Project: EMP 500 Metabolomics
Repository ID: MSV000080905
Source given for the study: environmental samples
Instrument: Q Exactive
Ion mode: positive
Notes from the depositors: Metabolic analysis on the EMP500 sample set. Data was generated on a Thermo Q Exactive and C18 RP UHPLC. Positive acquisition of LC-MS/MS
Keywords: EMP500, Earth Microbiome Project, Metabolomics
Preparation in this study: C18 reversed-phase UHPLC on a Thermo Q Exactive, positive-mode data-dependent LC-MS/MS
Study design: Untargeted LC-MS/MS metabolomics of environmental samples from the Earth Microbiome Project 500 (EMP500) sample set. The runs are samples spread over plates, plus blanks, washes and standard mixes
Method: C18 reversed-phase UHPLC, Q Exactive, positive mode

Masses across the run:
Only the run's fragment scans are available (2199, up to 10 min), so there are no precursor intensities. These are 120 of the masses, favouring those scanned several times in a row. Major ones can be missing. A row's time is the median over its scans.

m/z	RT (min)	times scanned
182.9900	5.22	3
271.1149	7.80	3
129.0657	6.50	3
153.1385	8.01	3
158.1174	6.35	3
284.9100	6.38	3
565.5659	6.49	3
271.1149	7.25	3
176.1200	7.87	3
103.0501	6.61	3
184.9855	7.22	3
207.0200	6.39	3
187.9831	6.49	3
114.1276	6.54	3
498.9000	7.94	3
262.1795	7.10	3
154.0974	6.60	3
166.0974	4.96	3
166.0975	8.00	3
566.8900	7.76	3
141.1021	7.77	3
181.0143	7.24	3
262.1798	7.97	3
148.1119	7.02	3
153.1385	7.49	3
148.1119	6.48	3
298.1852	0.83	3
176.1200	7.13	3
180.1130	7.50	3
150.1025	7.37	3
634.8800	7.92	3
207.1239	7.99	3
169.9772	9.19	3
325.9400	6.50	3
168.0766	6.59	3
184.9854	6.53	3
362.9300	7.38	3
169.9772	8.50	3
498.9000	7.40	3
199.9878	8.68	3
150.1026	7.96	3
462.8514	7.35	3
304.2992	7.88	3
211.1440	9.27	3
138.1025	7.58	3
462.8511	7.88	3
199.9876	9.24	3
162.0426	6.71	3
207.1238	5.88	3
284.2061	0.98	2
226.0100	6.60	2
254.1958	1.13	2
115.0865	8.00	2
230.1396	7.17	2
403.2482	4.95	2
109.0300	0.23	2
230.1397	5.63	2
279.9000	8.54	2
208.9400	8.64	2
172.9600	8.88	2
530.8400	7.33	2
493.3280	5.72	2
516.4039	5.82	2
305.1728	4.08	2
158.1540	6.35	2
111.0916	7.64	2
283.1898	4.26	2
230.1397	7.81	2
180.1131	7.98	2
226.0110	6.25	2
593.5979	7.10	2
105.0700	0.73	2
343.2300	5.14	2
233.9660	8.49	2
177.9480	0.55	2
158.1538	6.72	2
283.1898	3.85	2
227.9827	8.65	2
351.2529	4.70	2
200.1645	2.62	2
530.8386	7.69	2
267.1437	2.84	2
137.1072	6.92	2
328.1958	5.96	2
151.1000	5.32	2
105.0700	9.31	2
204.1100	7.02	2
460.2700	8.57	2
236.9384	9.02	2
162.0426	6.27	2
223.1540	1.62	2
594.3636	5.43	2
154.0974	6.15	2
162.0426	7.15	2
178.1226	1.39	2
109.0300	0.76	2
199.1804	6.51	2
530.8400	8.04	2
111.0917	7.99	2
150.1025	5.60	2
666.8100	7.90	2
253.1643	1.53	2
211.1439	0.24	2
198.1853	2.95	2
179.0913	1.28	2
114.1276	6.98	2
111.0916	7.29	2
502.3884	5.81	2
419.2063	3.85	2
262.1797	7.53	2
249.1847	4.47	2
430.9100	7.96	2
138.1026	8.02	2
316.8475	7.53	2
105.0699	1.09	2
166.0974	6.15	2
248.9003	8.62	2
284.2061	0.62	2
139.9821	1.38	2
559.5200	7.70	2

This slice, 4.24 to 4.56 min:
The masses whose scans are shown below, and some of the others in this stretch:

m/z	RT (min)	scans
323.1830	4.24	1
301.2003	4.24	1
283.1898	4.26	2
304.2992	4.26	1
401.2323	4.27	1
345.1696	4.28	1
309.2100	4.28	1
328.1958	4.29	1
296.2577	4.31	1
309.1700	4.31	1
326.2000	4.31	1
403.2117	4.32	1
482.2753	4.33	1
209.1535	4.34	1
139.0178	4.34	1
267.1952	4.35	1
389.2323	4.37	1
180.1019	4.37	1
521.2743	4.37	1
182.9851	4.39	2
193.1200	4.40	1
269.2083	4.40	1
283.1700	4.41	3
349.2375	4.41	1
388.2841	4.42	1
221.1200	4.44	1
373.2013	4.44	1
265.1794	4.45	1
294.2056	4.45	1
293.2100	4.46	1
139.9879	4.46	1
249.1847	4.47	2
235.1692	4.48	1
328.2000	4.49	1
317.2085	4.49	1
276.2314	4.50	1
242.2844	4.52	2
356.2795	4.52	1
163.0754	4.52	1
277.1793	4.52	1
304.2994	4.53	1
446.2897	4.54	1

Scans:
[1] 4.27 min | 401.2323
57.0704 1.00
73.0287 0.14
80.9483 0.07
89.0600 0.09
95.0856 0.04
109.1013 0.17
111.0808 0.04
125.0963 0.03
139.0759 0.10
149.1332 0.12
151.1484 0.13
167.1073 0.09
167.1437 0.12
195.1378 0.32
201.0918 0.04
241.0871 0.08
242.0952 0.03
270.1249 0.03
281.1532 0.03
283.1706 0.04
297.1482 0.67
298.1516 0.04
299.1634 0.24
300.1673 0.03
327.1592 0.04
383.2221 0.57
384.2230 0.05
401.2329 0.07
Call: Peaks explained: 383.2221 C24H31O4+, 297.1482 C19H21O3+, 195.1378 C12H19O2+, 57.0704 C4H9+. Composition C24H33O5+; not identified further. (p = 0.97)

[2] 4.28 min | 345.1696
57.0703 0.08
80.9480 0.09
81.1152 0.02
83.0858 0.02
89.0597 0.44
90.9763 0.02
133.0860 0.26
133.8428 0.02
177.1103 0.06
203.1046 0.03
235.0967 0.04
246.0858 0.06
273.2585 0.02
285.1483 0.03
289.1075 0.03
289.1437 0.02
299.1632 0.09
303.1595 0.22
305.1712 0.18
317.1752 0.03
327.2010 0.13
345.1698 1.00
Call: Assigned ions: 303.1595 C18H23O4+, 299.1632 C19H23O3+, 57.0703 C4H9+. Composition C20H25O5+; not identified further. (p = 0.97)

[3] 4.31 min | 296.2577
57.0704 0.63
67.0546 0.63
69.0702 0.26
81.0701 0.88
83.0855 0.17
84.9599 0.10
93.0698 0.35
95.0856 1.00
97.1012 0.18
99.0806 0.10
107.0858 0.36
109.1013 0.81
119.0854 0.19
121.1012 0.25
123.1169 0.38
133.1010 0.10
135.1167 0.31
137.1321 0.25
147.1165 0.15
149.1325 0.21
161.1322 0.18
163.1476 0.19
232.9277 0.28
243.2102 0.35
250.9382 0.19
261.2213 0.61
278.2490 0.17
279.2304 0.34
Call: Fragment formulas: 261.2213 C18H29O+, 109.1013 C8H13+, 95.0856 C7H11+, 81.0701 C6H9+, 67.0546 C5H7+, 57.0704 C4H9+. Composition C18H34NO2+; not identified further. (p = 1.00)

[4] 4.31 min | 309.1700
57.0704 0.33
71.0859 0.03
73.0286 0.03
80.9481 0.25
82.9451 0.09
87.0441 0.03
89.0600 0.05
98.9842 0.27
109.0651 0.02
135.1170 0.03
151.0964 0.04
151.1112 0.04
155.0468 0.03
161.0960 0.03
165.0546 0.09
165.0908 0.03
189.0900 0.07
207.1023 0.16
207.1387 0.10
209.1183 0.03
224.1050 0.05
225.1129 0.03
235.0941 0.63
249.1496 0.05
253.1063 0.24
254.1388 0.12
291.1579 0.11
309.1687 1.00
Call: Precursor loses C4H8 to 253.1063. Tentative composition C17H25O5+. This spectrum alone may not be enough to confirm it.

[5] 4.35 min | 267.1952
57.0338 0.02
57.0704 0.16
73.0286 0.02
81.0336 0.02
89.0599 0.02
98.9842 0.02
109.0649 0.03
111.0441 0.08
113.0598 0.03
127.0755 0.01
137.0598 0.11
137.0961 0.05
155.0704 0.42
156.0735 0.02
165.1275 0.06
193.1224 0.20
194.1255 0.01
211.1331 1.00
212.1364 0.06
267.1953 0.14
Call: Precursor loses C4H8 to 211.1331. Fragment formulas: 211.1331 C12H19O3+, 193.1224 C12H17O2+, 155.0704 C8H11O3+. Likely formula C16H26O3 ([M+H]+, ion C16H27O3+). (p = 0.87)

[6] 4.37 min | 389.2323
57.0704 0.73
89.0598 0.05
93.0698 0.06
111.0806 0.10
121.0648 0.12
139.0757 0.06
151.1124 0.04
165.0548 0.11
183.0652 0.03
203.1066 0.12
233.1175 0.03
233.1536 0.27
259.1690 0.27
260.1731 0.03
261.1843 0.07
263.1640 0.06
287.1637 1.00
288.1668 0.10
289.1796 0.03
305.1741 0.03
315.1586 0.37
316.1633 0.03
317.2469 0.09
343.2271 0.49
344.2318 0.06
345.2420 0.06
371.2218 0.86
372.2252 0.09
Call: Peaks explained: 371.2218 C23H31O4+, 287.1637 C18H23O3+. Composition C23H33O5+; not identified further. (p = 0.99)

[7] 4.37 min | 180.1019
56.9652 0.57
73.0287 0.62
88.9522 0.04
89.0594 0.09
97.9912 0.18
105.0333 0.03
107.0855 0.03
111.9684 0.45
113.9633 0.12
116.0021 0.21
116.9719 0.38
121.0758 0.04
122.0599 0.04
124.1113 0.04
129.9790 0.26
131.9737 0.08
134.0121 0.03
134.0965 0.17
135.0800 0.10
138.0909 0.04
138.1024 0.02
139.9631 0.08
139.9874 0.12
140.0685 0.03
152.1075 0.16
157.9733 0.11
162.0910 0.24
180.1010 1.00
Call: Precursor loses H2O to 162.0910, CO to 152.1075, CH3NO to 135.0800, CH2O2 to 134.0965. Fragment formulas: 162.0910 C10H12NO+, 152.1075 C9H14NO+, 134.0965 C9H12N+, 73.0287 C3H5O2+. Tentative composition C10H14NO2+. Much of the strong signal is not assigned to this ion.

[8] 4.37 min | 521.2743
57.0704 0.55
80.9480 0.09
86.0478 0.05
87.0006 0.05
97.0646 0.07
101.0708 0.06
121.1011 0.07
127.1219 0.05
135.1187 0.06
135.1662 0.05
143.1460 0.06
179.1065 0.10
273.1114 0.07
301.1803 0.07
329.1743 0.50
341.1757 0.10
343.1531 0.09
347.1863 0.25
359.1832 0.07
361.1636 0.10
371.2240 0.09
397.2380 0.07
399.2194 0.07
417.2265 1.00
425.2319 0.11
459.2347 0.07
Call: Fragment formulas: 417.2265 C24H33O6+, 329.1743 C20H25O4+, 57.0704 C4H9+. Likely formula C28H40O9 ([M+H]+, ion C28H41O9+). (p = 0.85)

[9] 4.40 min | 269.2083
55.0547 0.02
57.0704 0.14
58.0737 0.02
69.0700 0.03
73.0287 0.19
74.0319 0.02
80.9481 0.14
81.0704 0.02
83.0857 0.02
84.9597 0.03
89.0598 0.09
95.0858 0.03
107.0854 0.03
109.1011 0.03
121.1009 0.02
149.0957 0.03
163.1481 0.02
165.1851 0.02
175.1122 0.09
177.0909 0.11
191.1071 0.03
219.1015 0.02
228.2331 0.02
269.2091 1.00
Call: [M+Na]+ of C14H30O3; a weak lead is 2-(2-decoxyethoxy)ethanol, CCCCCCCCCCOCCOCCO or something close to it. (p = 0.63) Class: Organooxygen compounds. Another ion of the same compound would help confirm this.

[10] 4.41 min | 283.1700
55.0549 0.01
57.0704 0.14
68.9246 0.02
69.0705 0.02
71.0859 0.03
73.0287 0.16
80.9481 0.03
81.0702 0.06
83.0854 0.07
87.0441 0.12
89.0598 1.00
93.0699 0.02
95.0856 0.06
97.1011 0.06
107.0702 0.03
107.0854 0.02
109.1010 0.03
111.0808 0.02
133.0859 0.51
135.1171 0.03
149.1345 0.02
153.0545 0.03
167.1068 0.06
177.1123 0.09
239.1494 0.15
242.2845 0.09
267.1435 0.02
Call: Low-mass fragments fit 89.0598 C4H9O2+, 87.0441 C4H7O2+, 83.0854 C6H11+, 73.0287 C3H5O2+, 57.0704 C4H9+. Commonly read as 89.0598 (polyethylene glycol unit), though other structures fit.

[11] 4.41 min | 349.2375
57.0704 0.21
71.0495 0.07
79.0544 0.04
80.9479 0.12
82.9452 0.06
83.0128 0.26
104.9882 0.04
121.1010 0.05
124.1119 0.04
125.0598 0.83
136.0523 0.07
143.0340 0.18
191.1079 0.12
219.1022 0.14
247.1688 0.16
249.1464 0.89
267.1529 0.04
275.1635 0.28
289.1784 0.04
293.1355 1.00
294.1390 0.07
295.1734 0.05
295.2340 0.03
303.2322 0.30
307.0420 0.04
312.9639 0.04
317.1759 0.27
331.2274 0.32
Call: Precursor loses H2O to 331.2274, CH2O2 to 303.2322. Fragments: 331.2274 C21H31O3+, 303.2322 C20H31O2+, 125.0598 C7H9O2+. Likely formula C21H32O4 ([M+H]+, ion C21H33O4+). (p = 0.83).
Ranked candidates for C21H32O4 [M+H]+:
CCC(C)C(=O)C1=C(O)C(O)(CCC=C(C)C)C(CC=C(C)C)C1=O 0.08
CC(C)=CCC1=C(O)C(CC=C(C)C)C(O)C(C(=O)CC(C)C)=C1O 0.07
CC(C)=CCCC1(O)C(O)=C(C(=O)CC(C)C)C(=O)C1CC=C(C)C 0.05
ad-isohumulone, CC(C)=CCC(=O)C1(O)C(O)=C(C(C)C(C)C)C(=O)C1CC=C(C)C 0.03
none of these 0.77

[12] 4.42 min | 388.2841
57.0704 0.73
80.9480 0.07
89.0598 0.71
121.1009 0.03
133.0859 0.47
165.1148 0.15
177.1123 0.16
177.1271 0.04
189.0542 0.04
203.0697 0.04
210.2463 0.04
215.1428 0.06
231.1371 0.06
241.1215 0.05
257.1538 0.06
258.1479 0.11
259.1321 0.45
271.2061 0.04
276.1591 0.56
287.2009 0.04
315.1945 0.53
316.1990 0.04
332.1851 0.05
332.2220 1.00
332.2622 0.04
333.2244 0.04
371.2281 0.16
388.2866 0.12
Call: Assigned product ions: 332.2220 C20H30NO3+, 315.1945 C20H27O3+, 276.1591 C16H22NO3+, 259.1321 C16H19O3+, 258.1479 C16H20NO2+, 57.0704 C4H9+. Likely formula C24H37NO3 ([M+H]+, ion C24H38NO3+). (p = 0.95)

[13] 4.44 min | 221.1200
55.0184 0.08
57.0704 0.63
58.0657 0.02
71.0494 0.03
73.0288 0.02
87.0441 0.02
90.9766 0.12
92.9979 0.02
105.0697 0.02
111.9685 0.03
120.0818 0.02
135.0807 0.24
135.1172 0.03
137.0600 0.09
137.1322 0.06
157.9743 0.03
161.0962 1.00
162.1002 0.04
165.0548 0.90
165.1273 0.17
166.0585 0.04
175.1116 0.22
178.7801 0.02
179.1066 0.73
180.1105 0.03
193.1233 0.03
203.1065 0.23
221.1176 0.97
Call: Low-mass fragments fit 57.0704 C4H9+.

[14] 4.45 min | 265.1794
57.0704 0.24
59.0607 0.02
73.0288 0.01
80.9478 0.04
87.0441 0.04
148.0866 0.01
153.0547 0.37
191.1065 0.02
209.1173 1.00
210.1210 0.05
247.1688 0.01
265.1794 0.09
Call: Fragment formulas: 209.1173 C12H17O3+, 153.0547 C8H9O3+, 57.0704 C4H9+. Composition C16H25O3+; not identified further. (p = 1.00) Class: Benzene and substituted derivatives.

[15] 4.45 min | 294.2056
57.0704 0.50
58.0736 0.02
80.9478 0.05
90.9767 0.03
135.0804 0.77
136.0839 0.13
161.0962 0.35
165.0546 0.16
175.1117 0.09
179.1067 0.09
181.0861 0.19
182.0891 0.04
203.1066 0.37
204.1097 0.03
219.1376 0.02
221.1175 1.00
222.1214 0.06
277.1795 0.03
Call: Assigned ions: 221.1175 C13H17O3+, 135.0804 C9H11O+, 57.0704 C4H9+. Likely formula C17H24O3 ([M+NH4]+, ion C17H28NO3+). (p = 0.87)

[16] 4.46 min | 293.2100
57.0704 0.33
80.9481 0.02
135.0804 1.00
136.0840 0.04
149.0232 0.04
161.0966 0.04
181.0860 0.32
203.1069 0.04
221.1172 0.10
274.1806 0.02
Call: Assigned ions: 135.0804 C9H11O+, 57.0704 C4H9+. Tentative composition C18H29O3+. (p = 0.70)

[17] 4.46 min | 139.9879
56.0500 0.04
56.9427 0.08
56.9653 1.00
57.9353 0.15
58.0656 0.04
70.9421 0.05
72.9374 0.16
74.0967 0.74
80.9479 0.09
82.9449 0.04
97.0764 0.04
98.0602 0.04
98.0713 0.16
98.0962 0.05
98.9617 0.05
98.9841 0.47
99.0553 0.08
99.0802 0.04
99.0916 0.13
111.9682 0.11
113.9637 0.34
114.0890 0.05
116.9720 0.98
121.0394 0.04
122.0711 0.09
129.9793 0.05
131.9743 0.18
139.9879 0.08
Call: Likely inorganic or metal-containing ion. (p = 0.80)

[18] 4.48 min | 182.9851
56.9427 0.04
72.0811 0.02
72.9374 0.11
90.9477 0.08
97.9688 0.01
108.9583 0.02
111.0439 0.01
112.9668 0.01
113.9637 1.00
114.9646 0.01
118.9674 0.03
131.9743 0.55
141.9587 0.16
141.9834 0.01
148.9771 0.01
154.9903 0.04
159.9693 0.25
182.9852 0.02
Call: Likely inorganic or metal-containing ion. (p = 0.80)

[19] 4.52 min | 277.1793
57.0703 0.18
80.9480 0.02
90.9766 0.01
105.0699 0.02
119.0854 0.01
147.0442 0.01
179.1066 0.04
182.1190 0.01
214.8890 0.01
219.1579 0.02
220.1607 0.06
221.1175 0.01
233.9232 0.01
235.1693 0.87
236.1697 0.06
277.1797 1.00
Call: Elutes with scan 15, and together they fit one molecule, C17H24O3, as [M+NH4]+ there and [M+H]+ here. Precursor loses C2H2O to 235.1693. Fragment formulas: 235.1693 C15H23O2+, 179.1066 C11H15O2+, 57.0703 C4H9+. [M+H]+ of C17H24O3; a weak lead is (2,6-ditert-butyl-4-formylphenyl) acetate, CC(=O)Oc1c(C(C)(C)C)cc(C=O)cc1C(C)(C)C or something close to it. (p = 0.50).
Ranked candidates for C17H24O3 [M+H]+:
(2,6-ditert-butyl-4-formylphenyl) acetate, CC(=O)Oc1c(C(C)(C)C)cc(C=O)cc1C(C)(C)C 0.26
(2,4-ditert-butyl-6-formylphenyl) acetate, CC(=O)Oc1c(C=O)cc(C(C)(C)C)cc1C(C)(C)C 0.05
(3,6-ditert-butyl-2-formylphenyl) acetate, CC(=O)Oc1c(C(C)(C)C)ccc(C(C)(C)C)c1C=O 0.03
CC(=O)OC=C1C=C(C(C)(C)C)C(=O)C(C(C)(C)C)=C1 0.03
none of these 0.63

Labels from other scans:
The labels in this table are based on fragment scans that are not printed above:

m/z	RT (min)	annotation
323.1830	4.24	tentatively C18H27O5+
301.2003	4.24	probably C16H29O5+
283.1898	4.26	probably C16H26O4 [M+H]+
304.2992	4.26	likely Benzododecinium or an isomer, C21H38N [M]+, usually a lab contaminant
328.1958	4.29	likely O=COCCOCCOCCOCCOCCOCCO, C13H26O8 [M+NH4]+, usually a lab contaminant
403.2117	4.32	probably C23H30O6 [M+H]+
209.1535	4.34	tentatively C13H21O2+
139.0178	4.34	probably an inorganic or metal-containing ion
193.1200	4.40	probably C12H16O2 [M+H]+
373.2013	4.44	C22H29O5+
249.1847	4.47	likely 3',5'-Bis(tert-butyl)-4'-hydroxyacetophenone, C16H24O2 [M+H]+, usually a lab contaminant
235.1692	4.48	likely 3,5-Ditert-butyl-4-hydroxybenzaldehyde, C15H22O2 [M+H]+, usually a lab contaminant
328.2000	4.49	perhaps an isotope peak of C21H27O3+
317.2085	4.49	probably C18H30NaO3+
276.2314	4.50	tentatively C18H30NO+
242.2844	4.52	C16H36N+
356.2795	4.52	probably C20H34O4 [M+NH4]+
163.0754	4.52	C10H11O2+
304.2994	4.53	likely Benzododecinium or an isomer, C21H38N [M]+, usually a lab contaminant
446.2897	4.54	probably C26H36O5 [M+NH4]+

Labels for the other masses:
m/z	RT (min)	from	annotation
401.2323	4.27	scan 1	C24H33O5+
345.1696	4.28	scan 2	C20H25O5+
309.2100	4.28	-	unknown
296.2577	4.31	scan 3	C18H34NO2+
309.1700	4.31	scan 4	tentatively C17H25O5+
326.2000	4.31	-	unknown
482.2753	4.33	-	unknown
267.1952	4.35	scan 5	probably C16H26O3 [M+H]+
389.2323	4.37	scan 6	C23H33O5+
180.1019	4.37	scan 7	tentatively C10H14NO2+ (the spectrum may be mixed)
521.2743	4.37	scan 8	probably C28H40O9 [M+H]+
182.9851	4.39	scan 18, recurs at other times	probably an inorganic or metal-containing ion (perhaps background, or a peak's tail)
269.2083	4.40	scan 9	tentatively 2-(2-decoxyethoxy)ethanol or an isomer, C14H30O3 [M+Na]+, usually a lab contaminant
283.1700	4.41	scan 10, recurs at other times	unknown (perhaps background, or a peak's tail)
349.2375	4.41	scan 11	probably C21H32O4 [M+H]+
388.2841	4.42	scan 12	probably C24H37NO3 [M+H]+
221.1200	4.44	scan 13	unknown
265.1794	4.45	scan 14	C16H25O3+
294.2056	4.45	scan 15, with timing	probably [M+NH4]+ of the molecule that gives 277.1793 (tentatively (2,6-ditert-butyl-4-formylphenyl) acetate or an isomer), usually a lab contaminant
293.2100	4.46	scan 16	tentatively C18H29O3+
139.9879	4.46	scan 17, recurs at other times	probably an inorganic or metal-containing ion (perhaps background, or a peak's tail)
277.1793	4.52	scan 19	tentatively (2,6-ditert-butyl-4-formylphenyl) acetate or an isomer, C17H24O3 [M+H]+, usually a lab contaminant

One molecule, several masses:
- At 4.52 min, 2 masses probably come from one molecule, tentatively (2,6-ditert-butyl-4-formylphenyl) acetate or an isomer (C17H24O3), usually a lab contaminant: 277.1793 [M+H]+ and 294.2056 [M+NH4]+.